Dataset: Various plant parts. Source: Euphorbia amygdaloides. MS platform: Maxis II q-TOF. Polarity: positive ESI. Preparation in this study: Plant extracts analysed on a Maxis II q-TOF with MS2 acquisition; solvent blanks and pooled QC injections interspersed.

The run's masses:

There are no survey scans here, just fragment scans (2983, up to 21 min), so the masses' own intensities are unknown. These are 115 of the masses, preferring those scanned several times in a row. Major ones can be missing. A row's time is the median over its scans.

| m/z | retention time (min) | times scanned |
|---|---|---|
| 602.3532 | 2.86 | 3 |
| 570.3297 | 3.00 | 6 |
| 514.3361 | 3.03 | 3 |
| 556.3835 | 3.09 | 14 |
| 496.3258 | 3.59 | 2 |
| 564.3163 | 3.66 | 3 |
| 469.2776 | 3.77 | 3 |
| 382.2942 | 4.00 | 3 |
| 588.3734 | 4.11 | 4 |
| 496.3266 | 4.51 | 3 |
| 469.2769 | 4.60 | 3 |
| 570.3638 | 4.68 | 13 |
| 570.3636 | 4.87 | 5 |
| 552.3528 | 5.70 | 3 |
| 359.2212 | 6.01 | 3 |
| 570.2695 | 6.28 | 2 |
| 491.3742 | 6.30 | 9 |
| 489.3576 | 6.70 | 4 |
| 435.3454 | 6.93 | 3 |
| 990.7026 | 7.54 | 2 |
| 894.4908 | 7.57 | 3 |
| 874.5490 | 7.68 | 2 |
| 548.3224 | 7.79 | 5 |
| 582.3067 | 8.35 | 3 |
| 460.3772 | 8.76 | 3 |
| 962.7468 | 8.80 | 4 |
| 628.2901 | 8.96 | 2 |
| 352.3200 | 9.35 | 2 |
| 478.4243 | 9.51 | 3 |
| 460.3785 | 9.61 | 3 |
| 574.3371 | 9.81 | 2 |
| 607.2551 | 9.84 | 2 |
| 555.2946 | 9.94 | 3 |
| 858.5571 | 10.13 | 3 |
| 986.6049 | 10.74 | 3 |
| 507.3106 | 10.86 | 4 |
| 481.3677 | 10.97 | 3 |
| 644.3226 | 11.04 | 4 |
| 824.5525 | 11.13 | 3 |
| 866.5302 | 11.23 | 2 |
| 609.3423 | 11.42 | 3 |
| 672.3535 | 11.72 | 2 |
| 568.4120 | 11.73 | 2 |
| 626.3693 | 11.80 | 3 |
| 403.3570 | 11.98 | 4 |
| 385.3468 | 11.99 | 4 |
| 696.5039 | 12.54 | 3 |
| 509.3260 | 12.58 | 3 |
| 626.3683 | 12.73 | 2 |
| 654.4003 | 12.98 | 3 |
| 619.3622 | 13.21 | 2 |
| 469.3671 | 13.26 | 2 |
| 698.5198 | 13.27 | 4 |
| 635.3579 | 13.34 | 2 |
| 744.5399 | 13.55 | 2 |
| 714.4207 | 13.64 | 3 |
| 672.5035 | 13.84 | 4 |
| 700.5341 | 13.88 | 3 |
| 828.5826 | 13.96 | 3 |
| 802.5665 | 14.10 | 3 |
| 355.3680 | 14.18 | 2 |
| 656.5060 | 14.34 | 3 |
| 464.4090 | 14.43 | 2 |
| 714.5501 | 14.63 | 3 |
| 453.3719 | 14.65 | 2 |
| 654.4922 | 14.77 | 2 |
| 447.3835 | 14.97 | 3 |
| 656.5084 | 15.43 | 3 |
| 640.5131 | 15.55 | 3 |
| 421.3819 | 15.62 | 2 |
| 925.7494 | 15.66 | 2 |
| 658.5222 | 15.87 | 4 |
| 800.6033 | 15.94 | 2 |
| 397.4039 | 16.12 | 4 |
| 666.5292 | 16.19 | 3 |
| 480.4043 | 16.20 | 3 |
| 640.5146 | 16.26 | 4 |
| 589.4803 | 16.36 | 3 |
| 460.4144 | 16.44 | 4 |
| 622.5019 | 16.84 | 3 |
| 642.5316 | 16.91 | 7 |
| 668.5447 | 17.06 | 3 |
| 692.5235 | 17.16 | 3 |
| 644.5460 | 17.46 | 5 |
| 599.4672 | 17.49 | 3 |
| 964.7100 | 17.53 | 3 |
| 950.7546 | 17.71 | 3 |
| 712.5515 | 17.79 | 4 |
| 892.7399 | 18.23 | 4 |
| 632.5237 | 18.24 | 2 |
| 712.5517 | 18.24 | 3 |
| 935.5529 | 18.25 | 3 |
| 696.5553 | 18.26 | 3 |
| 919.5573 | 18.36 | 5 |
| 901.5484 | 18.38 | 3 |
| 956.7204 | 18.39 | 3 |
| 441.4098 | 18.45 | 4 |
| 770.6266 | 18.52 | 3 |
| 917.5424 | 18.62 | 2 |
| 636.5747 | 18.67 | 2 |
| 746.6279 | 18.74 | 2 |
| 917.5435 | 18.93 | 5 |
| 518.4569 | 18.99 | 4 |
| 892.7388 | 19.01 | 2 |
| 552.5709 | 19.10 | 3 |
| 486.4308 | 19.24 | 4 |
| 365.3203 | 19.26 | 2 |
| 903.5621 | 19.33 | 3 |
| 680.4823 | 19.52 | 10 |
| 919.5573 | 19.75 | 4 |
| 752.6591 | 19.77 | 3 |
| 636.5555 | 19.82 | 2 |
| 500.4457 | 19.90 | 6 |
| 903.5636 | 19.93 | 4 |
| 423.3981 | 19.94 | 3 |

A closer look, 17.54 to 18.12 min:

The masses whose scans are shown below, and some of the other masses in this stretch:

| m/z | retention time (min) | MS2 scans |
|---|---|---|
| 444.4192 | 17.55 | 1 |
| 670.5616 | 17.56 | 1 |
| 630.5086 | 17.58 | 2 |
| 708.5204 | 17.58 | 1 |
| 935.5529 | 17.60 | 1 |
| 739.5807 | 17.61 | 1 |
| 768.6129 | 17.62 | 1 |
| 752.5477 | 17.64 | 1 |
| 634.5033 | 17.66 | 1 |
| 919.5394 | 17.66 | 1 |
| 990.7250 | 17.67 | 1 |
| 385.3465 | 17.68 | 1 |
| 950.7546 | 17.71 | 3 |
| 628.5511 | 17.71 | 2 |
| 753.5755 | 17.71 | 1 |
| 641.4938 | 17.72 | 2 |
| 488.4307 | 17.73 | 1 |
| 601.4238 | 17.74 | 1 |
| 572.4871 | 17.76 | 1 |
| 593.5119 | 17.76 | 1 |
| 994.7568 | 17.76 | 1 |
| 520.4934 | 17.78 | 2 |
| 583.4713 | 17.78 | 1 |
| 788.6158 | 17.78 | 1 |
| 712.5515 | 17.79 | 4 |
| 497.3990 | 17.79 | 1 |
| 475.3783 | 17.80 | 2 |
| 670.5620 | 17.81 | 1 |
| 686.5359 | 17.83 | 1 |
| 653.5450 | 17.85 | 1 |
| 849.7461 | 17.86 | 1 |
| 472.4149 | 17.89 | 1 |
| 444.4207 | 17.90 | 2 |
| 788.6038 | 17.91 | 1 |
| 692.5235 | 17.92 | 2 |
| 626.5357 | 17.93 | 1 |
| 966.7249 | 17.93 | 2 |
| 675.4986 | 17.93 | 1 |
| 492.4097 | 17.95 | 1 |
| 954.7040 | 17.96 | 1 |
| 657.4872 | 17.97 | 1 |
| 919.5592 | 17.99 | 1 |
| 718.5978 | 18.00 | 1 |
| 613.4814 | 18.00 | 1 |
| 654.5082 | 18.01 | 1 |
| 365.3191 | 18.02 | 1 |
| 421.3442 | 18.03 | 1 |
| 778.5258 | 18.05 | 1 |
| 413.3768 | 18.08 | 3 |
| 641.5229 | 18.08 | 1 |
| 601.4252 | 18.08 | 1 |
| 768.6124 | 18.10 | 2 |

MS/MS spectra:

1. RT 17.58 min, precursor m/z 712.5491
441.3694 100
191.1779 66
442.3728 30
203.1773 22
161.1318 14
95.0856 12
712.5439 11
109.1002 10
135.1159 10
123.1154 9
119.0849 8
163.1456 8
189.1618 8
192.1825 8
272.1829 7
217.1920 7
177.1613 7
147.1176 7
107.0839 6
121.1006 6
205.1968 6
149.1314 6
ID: Tentatively C=C(C)C1CCC2(CCC(=O)OC3CCCC3)CCC3(C)C(CCC4C5(C)CCC(OC(=O)CC(C)(C)CC(=O)O)C(C)(C)C5CCC43C)C12 or a related isomer (C44H70O6, [M+NH4]+).
Assigned peaks: m/z 712.5439 C44H74NO6+ precursor; m/z 441.3694 C30H49O2+; m/z 272.1829 C14H26NO4+; m/z 203.1773 C15H23+; m/z 191.1779 C14H23+; m/z 189.1618 C14H21+; m/z 149.1314 C11H17+; m/z 135.1159 C10H15+; m/z 123.1154 C9H15+; m/z 119.0849 C9H11+; m/z 109.1002 C8H13+; m/z 95.0856 C7H11+

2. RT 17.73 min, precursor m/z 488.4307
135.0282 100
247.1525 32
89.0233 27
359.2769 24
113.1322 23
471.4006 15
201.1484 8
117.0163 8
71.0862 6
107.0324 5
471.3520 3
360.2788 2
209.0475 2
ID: C28H58NO5+; most likely C28H54O5 as [M+NH4]+. No structure assigned.
Assigned peaks: m/z 471.4006 C28H55O5+ (loss of NH3); m/z 359.2769 C20H39O5+; m/z 247.1525 C12H23O5+; m/z 201.1484 C11H21O3+; m/z 135.0282 C4H7O5+; m/z 113.1322 C8H17+; m/z 107.0324 C3H7O4+; m/z 89.0233 C3H5O3+

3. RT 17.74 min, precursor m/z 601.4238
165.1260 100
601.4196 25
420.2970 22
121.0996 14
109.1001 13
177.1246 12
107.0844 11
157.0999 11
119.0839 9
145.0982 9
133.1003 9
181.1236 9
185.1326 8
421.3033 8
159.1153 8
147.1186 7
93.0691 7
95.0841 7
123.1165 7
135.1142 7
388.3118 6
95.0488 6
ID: The ion is C40H57O4+. This scan alone may not settle the call.
Assigned peaks: m/z 601.4196 C40H57O4+ precursor; m/z 165.1260 C11H17O+; m/z 159.1153 C12H15+; m/z 157.0999 C12H13+; m/z 123.1165 C9H15+; m/z 119.0839 C9H11+; m/z 109.1001 C8H13+; m/z 107.0844 C8H11+; m/z 95.0841 C7H11+; m/z 95.0488 C6H7O+; m/z 93.0691 C7H9+

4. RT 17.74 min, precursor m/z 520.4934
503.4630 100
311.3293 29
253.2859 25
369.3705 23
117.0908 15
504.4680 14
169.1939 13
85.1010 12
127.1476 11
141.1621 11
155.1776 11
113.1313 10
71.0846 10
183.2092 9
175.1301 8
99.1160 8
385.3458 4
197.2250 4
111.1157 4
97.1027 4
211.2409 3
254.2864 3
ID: C30H66NO5+; most likely C30H62O5 as [M+NH4]+. No structure assigned.
Ranked candidates for C30H62O5 [M+NH4]+: CCCCCCCCCCCCCCCCCCOCC(C)OCC(C)OCC(C)OCC(C)O: 0.13; 2-[2-[2-(2-octadecoxypropoxy)propoxy]propoxy]propan-1-ol, CCCCCCCCCCCCCCCCCCOC(C)COC(C)COC(C)COC(C)CO: 0.04; something else: 0.83
Assigned peaks: m/z 503.4630 C30H63O5+ (loss of NH3); m/z 183.2092 C13H27+; m/z 169.1939 C12H25+; m/z 155.1776 C11H23+; m/z 141.1621 C10H21+; m/z 127.1476 C9H19+; m/z 117.0908 C6H13O2+; m/z 113.1313 C8H17+; m/z 99.1160 C7H15+; m/z 85.1010 C6H13+; m/z 71.0846 C5H11+

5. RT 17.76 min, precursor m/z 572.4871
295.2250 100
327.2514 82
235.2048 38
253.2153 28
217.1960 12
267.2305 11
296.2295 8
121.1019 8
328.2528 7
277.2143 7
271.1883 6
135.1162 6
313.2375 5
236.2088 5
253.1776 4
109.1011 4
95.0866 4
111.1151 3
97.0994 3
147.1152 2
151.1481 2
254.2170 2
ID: Ion formula probably C33H66NO6+.
Assigned peaks: m/z 327.2514 C19H35O4+; m/z 295.2250 C18H31O3+; m/z 277.2143 C18H29O2+; m/z 271.1883 C15H27O4+; m/z 267.2305 C17H31O2+; m/z 253.2153 C16H29O2+; m/z 253.1776 C15H25O3+; m/z 235.2048 C16H27O+; m/z 135.1162 C10H15+; m/z 109.1011 C8H13+

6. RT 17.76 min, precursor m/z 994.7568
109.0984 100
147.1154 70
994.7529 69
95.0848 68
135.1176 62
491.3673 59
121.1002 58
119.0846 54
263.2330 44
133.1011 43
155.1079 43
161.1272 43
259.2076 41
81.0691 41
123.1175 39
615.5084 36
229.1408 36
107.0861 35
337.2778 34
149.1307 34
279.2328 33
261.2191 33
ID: Fragments with one fitting formula: 147.1154 C11H15+, 119.0846 C9H11+, 95.0848 C7H11+, 81.0691 C6H9+.

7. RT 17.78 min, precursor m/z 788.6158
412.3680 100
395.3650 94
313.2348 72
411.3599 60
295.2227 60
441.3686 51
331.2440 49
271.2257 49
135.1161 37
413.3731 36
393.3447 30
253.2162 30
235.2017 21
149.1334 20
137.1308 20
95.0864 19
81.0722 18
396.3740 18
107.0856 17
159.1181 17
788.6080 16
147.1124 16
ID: Fragments with one fitting formula: 147.1124 C6H15N2O2+, 135.1161 C10H15+, 107.0856 C8H11+.

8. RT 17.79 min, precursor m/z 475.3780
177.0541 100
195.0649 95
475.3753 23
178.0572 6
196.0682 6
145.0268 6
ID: Tentatively icosyl (E)-3-(4-hydroxy-3-methoxyphenyl)prop-2-enoate, CCCCCCCCCCCCCCCCCCCCOC(=O)C=Cc1ccc(O)c(OC)c1 or a related isomer (C30H50O4, [M+H]+).
Assigned peaks: m/z 475.3753 C30H51O4+ precursor; m/z 195.0649 C10H11O4+; m/z 177.0541 C10H9O3+; m/z 145.0268 C9H5O2+

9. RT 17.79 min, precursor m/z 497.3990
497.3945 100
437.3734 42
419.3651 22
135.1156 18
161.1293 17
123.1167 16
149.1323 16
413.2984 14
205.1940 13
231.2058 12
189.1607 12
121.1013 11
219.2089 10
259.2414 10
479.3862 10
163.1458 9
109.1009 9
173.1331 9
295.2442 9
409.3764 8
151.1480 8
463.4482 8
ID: Ion formula probably C33H53O3+. This scan alone may not settle the call.
Ranked candidates for C33H52O3 [M+H]+: C=C(C)C1CCC2(C(C)=O)CCC3(C)C(CCC4C5(C)CCC(OC(C)=O)C(C)(C)C5CCC43C)C12: 0.05; CC(=O)OC1CCC2(C)C(CCC3(C)C2CCC2C4=CC(C)(C)CCC4(C(C)=O)CCC23C)C1(C)C: 0.04; C=CCOC(=O)C12CCC(C(=C)C)C1C1CCC3C4(C)CCC(O)C(C)(C)C4CCC3(C)C1(C)CC2: 0.04; CC(=O)OC1CCC2(C)C(CCC3(C)C2CC=C2C4C(C)C(C)CCC4(C)CCC23C)C1(C)C(C)=O: 0.03; something else: 0.84
Assigned peaks: m/z 497.3945 C33H53O3+ precursor; m/z 479.3862 C33H51O2+ (loss of H2O); m/z 437.3734 C31H49O+ (loss of C2H4O2); m/z 419.3651 C31H47+ (loss of C2H6O3); m/z 259.2414 C19H31+; m/z 219.2089 C16H27+; m/z 205.1940 C15H25+; m/z 151.1480 C11H19+; m/z 149.1323 C11H17+; m/z 135.1156 C10H15+; m/z 123.1167 C9H15+; m/z 109.1009 C8H13+

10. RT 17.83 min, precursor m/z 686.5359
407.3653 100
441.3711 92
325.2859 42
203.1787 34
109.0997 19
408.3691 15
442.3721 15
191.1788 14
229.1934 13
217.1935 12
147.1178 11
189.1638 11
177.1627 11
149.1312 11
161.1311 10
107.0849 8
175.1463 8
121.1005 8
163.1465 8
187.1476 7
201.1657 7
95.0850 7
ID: Fragments with one fitting formula: 163.1465 C12H19+, 149.1312 C11H17+, 107.0849 C8H11+, 95.0850 C7H11+.

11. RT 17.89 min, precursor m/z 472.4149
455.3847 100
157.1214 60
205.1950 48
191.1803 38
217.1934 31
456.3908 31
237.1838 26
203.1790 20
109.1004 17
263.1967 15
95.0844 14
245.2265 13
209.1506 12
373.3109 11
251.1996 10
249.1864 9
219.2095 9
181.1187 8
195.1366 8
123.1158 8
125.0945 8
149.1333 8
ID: Ion formula probably C31H54NO2+.
Assigned peaks: m/z 455.3847 C31H51O2+ (loss of NH3); m/z 251.1996 C16H27O2+; m/z 237.1838 C15H25O2+; m/z 219.2095 C16H27+; m/z 217.1934 C16H25+; m/z 203.1790 C15H23+; m/z 195.1366 C12H19O2+; m/z 157.1214 C9H17O2+; m/z 125.0945 C8H13O+; m/z 123.1158 C9H15+; m/z 109.1004 C8H13+; m/z 95.0844 C7H11+

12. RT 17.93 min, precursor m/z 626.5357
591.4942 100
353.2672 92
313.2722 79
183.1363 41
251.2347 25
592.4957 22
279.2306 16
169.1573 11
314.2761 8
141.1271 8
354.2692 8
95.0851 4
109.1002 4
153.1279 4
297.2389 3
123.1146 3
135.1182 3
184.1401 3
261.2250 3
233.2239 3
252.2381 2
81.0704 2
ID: Ion formula probably C37H72NO6+.
Assigned peaks: m/z 591.4942 C37H67O5+ (loss of H2O + NH3); m/z 353.2672 C21H37O4+; m/z 313.2722 C19H37O3+; m/z 279.2306 C18H31O2+; m/z 251.2347 C17H31O+; m/z 183.1363 C11H19O2+; m/z 169.1573 C11H21O+; m/z 141.1271 C9H17O+; m/z 95.0851 C7H11+

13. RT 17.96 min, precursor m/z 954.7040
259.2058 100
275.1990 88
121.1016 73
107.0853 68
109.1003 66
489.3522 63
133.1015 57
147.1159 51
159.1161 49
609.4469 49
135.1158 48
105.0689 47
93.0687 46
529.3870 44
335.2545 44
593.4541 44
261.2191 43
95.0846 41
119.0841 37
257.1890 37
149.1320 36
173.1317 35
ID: C61H96NO5S+ fits the precursor's mass; [M+NH4]+ of C61H92O5S. Structure not assigned.
Assigned peaks: m/z 489.3522 C34H49S+; m/z 275.1990 C18H27O2+; m/z 261.2191 C18H29O+; m/z 257.1890 C18H25O+; m/z 173.1317 C13H17+; m/z 159.1161 C12H15+; m/z 149.1320 C11H17+; m/z 147.1159 C11H15+; m/z 135.1158 C10H15+; m/z 119.0841 C9H11+; m/z 109.1003 C8H13+; m/z 107.0853 C8H11+; m/z 105.0689 C8H9+; m/z 95.0846 C7H11+; m/z 93.0687 C7H9+

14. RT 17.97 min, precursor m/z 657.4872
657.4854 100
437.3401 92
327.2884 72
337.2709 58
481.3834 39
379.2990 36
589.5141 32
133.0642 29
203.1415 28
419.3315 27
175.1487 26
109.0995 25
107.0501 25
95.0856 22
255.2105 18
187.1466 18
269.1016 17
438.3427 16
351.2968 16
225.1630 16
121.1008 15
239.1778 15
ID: Fragments with one fitting formula: 95.0856 C7H11+.

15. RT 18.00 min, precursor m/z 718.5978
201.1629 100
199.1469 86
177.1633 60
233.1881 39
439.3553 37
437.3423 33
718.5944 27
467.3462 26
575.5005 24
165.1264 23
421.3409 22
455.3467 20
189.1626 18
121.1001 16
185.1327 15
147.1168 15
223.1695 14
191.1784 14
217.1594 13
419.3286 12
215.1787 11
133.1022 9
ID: C44H80NO6+; most likely C44H76O6 as [M+NH4]+. No structure assigned.
Assigned peaks: m/z 718.5944 C44H80NO6+ precursor; m/z 575.5005 C37H67O4+; m/z 233.1881 C16H25O+; m/z 215.1787 C16H23+; m/z 201.1629 C15H21+; m/z 199.1469 C15H19+; m/z 191.1784 C14H23+; m/z 189.1626 C14H21+; m/z 177.1633 C13H21+; m/z 165.1264 C11H17O+; m/z 147.1168 C11H15+

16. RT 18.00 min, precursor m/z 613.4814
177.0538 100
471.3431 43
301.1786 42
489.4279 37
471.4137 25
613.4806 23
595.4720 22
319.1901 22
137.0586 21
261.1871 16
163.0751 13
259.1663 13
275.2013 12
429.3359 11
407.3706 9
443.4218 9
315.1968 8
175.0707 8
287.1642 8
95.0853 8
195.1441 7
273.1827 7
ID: The ion is C39H65O5+.
Assigned peaks: m/z 613.4806 C39H65O5+ precursor; m/z 489.4279 C32H57O3+; m/z 471.3431 C30H47O4+; m/z 443.4218 C31H55O+; m/z 429.3359 C28H45O3+; m/z 319.1901 C19H27O4+; m/z 301.1786 C19H25O3+; m/z 273.1827 C18H25O2+; m/z 177.0538 C10H9O3+; m/z 163.0751 C10H11O2+; m/z 137.0586 C8H9O2+; m/z 95.0853 C7H11+

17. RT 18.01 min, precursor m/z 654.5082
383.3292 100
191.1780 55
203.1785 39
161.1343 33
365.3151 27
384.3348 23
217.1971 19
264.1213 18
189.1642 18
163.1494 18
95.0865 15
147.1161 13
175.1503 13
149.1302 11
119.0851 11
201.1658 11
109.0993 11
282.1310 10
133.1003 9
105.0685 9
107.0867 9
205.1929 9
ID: The ion is C41H68NO5+.
Assigned peaks: m/z 383.3292 C27H43O+; m/z 282.1310 C14H20NO5+; m/z 264.1213 C14H18NO4+; m/z 205.1929 C15H25+; m/z 203.1785 C15H23+; m/z 191.1780 C14H23+; m/z 147.1161 C11H15+; m/z 119.0851 C9H11+; m/z 105.0685 C8H9+

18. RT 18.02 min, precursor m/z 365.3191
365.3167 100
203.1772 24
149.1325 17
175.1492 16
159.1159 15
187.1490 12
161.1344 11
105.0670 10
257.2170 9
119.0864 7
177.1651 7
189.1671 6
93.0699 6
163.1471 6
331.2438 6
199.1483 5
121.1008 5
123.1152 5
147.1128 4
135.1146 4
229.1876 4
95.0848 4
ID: The ion is C27H41+. This ion alone may not settle the call.

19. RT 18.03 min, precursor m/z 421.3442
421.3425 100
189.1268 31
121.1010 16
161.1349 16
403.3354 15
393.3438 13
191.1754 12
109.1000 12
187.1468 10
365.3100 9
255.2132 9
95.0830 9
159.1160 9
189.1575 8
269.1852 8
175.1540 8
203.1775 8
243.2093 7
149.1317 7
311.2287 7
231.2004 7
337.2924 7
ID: The ion is C30H45O+. May be an in-source fragment.

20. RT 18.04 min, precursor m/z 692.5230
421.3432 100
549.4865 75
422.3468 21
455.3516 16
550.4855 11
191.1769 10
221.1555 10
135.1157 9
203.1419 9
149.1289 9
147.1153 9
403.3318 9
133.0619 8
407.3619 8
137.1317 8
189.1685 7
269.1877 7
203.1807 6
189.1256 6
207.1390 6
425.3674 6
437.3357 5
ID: Ion formula probably C44H70NO5+. This ion alone may not settle the call.
Assigned peaks: m/z 549.4865 C35H65O4+; m/z 421.3432 C30H45O+; m/z 403.3318 C30H43+; m/z 269.1877 C19H25O+; m/z 203.1419 C14H19O+; m/z 189.1256 C13H17O+; m/z 147.1153 C11H15+; m/z 137.1317 C10H17+; m/z 135.1157 C10H15+

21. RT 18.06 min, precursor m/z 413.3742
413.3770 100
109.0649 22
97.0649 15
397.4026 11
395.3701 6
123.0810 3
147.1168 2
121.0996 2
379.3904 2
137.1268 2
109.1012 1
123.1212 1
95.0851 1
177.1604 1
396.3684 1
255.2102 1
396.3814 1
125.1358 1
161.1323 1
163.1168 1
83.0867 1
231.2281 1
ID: Fragments with one fitting formula: 147.1168 C11H15+, 109.1012 C8H13+, 109.0649 C7H9O+, 97.0649 C6H9O+, 95.0851 C7H11+.

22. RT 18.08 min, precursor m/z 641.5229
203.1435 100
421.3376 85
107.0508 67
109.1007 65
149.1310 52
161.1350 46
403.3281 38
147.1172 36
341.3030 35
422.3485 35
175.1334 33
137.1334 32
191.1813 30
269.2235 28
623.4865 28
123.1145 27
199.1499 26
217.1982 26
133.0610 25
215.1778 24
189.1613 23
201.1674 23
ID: Fragments with one fitting formula: 149.1310 C11H17+, 109.1007 C8H13+.

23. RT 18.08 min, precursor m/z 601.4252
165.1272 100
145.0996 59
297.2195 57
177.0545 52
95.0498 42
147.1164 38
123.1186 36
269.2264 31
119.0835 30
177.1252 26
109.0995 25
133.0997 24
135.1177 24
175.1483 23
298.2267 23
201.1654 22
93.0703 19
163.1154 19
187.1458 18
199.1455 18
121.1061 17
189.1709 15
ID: Ion formula probably C40H57O4+.

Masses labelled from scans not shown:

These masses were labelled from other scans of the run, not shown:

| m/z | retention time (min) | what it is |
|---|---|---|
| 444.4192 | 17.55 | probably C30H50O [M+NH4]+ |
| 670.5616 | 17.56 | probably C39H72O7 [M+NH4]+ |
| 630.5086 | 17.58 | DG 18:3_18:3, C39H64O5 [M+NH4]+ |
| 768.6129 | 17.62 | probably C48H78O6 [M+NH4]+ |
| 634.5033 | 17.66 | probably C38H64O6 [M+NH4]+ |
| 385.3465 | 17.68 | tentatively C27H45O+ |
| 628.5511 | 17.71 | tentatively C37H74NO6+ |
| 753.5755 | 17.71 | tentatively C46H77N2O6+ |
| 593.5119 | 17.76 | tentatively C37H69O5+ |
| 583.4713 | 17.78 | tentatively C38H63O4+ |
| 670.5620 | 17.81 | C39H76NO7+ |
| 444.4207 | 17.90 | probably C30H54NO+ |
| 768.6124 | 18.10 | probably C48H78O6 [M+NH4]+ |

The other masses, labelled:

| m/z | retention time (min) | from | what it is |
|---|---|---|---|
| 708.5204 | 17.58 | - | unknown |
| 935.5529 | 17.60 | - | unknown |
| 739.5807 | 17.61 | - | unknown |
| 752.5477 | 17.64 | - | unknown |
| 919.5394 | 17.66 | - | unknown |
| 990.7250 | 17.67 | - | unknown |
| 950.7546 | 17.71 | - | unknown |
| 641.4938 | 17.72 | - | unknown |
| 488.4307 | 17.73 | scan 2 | probably C28H54O5 [M+NH4]+ |
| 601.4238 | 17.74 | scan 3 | probably C40H57O4+ |
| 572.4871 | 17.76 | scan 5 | tentatively C33H66NO6+ |
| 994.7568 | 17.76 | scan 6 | unknown |
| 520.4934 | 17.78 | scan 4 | probably C30H62O5 [M+NH4]+ |
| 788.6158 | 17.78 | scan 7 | unknown |
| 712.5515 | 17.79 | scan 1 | tentatively C=C(C)C1CCC2(CCC(=O)OC3CCCC3)CCC3(C)C(CCC4C5(C)CCC(OC(=O)CC(C)(C)CC(=O)O)C(C)(C)C5CCC43C)C12 or an isomer, C44H70O6 [M+NH4]+ |
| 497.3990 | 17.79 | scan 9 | tentatively C33H53O3+ |
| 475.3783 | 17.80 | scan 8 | tentatively icosyl (E)-3-(4-hydroxy-3-methoxyphenyl)prop-2-enoate or an isomer, C30H50O4 [M+H]+ |
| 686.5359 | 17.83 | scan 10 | unknown |
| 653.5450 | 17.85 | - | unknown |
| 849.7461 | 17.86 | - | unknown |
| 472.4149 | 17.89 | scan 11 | tentatively C31H54NO2+ |
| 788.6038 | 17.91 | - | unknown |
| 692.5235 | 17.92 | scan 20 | tentatively C44H70NO5+ |
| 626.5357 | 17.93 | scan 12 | tentatively C37H72NO6+ |
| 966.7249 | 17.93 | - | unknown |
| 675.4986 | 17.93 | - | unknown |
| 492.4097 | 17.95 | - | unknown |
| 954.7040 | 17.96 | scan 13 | probably C61H92O5S [M+NH4]+ |
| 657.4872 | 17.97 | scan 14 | unknown |
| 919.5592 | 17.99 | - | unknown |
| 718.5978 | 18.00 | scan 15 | probably C44H76O6 [M+NH4]+ |
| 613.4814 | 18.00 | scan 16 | C39H65O5+ |
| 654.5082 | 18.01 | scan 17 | C41H68NO5+ |
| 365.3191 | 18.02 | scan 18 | probably C27H41+ |
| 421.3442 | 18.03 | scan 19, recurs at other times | probably C30H45O+ (perhaps background, or a peak's tail) |
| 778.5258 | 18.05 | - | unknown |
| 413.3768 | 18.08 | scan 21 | unknown |
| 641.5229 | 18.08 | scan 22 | unknown |
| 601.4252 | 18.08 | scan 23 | tentatively C40H57O4+ |